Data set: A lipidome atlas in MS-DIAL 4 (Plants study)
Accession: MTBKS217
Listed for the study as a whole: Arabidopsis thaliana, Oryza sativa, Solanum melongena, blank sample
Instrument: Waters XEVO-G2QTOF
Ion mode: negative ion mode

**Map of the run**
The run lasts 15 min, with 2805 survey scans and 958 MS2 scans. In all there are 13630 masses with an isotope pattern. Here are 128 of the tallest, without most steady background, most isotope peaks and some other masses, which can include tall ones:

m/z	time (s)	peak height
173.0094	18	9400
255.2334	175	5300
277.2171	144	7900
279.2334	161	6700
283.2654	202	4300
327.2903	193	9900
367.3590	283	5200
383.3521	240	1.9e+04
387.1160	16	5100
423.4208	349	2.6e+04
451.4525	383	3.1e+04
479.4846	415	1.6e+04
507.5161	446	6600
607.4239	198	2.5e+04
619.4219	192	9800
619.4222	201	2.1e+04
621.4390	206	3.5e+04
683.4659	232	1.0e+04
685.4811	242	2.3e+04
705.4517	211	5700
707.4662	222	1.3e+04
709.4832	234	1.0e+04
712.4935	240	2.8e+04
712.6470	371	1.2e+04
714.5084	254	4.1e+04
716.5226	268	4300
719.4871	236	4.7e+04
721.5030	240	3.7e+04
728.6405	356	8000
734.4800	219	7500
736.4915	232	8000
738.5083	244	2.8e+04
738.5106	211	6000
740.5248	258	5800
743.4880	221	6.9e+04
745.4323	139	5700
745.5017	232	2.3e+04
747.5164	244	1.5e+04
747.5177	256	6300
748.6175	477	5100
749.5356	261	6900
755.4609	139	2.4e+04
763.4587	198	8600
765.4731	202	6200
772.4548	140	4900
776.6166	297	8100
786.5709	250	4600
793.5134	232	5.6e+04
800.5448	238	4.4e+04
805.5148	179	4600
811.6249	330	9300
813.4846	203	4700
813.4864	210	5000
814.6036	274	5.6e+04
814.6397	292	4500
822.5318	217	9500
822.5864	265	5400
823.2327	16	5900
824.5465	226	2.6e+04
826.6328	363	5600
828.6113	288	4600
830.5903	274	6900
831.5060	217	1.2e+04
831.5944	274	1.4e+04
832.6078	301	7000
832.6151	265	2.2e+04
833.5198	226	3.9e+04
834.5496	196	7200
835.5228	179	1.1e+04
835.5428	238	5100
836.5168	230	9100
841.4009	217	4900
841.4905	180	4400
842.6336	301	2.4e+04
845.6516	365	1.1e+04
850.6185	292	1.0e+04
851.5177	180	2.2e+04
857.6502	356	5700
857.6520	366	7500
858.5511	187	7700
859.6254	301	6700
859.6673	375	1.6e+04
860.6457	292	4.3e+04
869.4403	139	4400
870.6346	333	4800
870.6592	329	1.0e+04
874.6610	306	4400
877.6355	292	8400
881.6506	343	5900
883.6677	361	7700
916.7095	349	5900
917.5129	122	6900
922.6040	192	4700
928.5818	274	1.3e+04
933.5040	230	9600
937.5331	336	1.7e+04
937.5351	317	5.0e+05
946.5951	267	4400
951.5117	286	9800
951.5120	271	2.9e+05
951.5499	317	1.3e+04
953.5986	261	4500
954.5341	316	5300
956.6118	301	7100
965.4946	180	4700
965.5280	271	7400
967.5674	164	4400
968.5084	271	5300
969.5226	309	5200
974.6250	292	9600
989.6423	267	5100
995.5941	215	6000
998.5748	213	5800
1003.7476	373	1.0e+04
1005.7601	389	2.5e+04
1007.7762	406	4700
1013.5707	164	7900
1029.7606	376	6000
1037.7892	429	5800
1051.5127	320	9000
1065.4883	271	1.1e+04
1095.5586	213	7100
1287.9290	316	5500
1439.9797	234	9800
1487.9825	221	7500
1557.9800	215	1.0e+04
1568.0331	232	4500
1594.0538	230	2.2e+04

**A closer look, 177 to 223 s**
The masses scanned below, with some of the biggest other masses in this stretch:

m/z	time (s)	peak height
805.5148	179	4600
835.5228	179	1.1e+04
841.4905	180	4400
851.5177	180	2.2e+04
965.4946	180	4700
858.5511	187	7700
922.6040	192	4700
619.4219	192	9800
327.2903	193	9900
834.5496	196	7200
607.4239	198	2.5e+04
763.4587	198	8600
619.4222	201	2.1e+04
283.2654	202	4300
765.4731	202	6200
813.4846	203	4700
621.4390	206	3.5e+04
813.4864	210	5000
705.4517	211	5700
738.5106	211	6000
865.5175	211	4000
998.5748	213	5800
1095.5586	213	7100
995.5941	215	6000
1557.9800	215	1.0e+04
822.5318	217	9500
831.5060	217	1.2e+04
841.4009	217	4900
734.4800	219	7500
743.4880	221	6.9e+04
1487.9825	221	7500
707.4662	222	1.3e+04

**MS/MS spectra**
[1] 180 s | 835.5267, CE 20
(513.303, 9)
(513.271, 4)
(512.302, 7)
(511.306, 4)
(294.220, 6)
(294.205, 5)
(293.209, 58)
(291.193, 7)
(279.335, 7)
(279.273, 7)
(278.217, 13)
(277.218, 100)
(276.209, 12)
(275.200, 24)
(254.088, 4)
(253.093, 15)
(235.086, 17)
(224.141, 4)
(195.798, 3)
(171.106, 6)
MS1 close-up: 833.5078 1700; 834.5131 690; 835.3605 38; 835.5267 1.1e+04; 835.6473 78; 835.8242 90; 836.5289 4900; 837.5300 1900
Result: Ion formula probably C46H75O13-. This scan alone may not settle the call. Estimated probability 0.83.
Peak formulas, by exact mass: 253.093 = C9H17O8-; 275.200 = C18H27O2-; 277.218 = C18H29O2-; 293.209 = C18H29O3-; 513.303 = C27H45O9-

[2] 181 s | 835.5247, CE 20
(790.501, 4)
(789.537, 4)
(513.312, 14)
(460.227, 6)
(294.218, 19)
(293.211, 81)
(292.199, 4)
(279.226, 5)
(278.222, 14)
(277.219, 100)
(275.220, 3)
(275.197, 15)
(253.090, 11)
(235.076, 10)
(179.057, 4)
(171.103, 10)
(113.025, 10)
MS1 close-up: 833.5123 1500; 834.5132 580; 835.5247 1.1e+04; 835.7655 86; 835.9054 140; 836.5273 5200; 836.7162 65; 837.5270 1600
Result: Ion formula probably C46H75O13-. This scan alone may not settle the call. Estimated probability 0.83.
Peak formulas, by exact mass: 113.025 = C5H5O3-; 171.103 = C9H15O3-; 179.057 = C6H11O6-; 235.076 = C16H11O2-; 277.219 = C18H29O2-; 293.211 = C18H29O3-

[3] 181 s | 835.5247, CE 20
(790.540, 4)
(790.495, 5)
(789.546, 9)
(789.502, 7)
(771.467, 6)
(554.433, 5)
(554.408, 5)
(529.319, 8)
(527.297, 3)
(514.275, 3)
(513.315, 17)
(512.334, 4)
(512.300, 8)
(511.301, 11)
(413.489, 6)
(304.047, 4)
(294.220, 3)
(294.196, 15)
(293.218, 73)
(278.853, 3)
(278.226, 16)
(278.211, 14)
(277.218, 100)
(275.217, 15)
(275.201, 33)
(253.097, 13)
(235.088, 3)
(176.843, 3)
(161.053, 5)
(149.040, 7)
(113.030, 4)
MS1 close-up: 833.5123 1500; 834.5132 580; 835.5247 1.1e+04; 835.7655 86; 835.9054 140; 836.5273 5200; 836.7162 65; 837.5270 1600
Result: Ion formula probably C46H75O13-. This scan alone may not settle the call. Estimated probability 0.83.
Peak formulas, by exact mass: 275.201 = C18H27O2-; 277.218 = C18H29O2-; 771.467 = C44H67O11-

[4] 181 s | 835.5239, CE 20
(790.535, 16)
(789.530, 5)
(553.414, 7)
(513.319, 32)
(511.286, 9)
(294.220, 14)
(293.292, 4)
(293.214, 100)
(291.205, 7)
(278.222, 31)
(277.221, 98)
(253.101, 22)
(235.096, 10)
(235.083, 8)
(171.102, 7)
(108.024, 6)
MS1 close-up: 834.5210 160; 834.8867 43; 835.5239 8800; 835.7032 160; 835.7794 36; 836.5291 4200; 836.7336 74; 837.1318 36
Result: Ion formula probably C46H75O13-. This scan alone may not settle the call. Estimated probability 0.83.
Peak formulas, by exact mass: 171.102 = C9H15O3-; 235.083 = C9H15O7-; 235.096 = C13H15O4-; 253.101 = C20H13-; 293.214 = C18H29O3-; 513.319 = C31H45O6-; 553.414 = C32H57O7-

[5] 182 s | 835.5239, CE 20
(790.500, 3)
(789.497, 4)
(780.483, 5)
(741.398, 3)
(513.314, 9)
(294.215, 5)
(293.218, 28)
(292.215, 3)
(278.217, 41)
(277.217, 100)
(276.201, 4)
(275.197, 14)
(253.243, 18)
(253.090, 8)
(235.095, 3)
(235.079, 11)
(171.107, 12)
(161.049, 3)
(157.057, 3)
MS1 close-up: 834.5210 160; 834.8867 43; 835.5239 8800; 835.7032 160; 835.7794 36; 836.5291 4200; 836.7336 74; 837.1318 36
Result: Ion formula probably C46H75O13-. This scan alone may not settle the call. Some main peaks are unassigned, so the spectrum may be mixed.

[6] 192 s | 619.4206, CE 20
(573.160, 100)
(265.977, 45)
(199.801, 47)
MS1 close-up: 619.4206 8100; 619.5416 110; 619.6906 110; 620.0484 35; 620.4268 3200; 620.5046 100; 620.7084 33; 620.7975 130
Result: Ion formula probably C36H59O8-. This scan alone may not settle the call. Some main peaks are unassigned, so the spectrum may be mixed.

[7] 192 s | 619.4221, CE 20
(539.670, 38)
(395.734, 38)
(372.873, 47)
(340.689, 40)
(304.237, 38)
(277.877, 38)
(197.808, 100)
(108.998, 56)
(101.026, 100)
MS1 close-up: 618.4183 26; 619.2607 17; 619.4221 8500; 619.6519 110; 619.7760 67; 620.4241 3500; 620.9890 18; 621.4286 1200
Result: Ion formula probably C36H59O8-. This scan alone may not settle the call. Some main peaks are unassigned, so the spectrum may be mixed.

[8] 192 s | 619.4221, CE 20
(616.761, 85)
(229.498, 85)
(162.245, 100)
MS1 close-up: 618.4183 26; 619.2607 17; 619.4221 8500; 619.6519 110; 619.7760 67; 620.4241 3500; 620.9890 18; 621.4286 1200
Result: Ion formula probably C36H59O8-. This scan alone may not settle the call. Some main peaks are unassigned, so the spectrum may be mixed.

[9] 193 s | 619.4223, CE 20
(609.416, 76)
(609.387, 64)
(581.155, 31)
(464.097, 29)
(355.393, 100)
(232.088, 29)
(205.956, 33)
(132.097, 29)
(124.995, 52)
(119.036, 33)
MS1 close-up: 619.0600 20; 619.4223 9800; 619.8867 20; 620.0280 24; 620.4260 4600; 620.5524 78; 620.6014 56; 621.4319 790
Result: Ion formula probably C36H59O8-. This scan alone may not settle the call.

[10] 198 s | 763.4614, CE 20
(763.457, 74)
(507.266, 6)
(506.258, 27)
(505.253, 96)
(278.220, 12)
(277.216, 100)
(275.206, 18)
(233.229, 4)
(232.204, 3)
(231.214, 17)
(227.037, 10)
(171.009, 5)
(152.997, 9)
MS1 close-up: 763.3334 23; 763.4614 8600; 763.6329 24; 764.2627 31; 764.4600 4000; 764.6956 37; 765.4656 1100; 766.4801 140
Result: Ion formula probably C42H68O10P-.
Peak formulas, by exact mass: 152.997 = C3H6O5P-; 227.037 = C13H7O4-; 231.214 = C17H27-; 277.216 = C18H29O2-; 505.253 = C24H42O9P-; 763.457 = precursor

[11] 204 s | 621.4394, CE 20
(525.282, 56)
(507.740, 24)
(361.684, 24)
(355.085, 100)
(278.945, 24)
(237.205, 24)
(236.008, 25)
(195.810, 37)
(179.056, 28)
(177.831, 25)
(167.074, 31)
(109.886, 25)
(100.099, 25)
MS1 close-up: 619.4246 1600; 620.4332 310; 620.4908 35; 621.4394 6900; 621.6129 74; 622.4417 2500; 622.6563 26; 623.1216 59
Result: The ion is C36H61O8-. This scan alone may not settle the call. Some main peaks are unassigned, so the spectrum may be mixed.

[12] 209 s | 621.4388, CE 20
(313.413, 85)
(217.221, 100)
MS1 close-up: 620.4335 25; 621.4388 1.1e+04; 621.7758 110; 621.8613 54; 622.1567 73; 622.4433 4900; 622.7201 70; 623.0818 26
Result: Ion formula probably C36H61O8-. This scan alone may not settle the call. Some main peaks are unassigned, so the spectrum may be mixed.

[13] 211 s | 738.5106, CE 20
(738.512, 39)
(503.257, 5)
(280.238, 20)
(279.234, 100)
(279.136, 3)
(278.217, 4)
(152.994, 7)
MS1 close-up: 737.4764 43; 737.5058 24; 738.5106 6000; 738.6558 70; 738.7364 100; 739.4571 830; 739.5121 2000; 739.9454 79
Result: Ion C41H73NO8P-, likely [M-H]- of C41H74NO8P; structure open. Estimated probability 0.97. Likely class: Glycerophospholipids.
Peak formulas, by exact mass: 152.994 = C3H6O5P-; 279.234 = C18H31O2-; 738.512 = precursor

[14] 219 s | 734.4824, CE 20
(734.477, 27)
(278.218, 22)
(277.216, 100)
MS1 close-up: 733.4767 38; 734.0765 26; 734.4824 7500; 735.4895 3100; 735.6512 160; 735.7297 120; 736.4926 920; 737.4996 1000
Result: Probably PE 36:6, C41H70NO8P, as [M-H]-. Estimated probability 0.87.
Peak formulas, by exact mass: 277.216 = C18H29O2-; 734.477 = precursor

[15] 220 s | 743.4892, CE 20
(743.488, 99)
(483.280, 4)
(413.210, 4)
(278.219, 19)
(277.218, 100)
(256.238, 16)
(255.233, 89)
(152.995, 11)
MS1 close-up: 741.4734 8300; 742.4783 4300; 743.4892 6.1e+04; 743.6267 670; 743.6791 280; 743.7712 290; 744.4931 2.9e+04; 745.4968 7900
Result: phosphatidylglycerol (or its isomer BMP); PG 16:0_18:3; C40H73O10P; [M-H]-.
Peak formulas, by exact mass: 152.995 = C3H6O5P-; 255.233 = C16H31O2-; 277.218 = C18H29O2-; 743.488 = precursor

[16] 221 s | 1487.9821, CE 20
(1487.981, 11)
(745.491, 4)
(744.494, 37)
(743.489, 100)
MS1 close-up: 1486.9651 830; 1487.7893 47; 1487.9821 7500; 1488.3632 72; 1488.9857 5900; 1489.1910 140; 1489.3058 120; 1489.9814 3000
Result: Elutes with scan 15, and together they fit one molecule, C40H73O10P, as [M-H]- there and [2M-H]- here. The ion is then C80H145O20P2-.

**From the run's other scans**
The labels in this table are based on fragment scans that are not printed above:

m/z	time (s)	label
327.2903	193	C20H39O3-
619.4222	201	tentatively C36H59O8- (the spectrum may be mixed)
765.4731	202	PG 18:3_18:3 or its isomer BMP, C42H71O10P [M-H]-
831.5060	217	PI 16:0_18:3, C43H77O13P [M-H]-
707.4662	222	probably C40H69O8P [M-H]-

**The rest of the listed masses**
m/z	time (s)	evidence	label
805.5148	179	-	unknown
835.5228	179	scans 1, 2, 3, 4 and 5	tentatively C46H75O13-
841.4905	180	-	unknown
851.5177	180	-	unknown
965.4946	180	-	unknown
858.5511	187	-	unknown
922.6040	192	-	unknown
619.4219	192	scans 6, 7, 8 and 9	tentatively C36H59O8- (the spectrum may be mixed)
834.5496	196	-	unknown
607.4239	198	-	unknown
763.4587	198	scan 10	tentatively C42H68O10P-
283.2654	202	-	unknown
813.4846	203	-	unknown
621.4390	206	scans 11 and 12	probably C36H61O8- (the spectrum may be mixed)
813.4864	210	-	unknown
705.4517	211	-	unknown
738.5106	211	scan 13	probably C41H74NO8P [M-H]-
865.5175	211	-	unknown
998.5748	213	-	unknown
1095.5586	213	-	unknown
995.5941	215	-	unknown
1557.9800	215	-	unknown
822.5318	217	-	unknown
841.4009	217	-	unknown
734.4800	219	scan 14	likely PE 36:6, C41H70NO8P [M-H]-
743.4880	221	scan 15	PG 16:0_18:3 or its isomer BMP, C40H73O10P [M-H]-
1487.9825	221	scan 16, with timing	probably [2M-H]- of the molecule that gives 743.4880 (PG 16:0_18:3 or its isomer BMP)

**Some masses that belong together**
- At 221 s, 2 masses probably come from one molecule, PG 16:0_18:3 or its isomer BMP (C40H73O10P): 743.4880 [M-H]- and 1487.9825 [2M-H]-.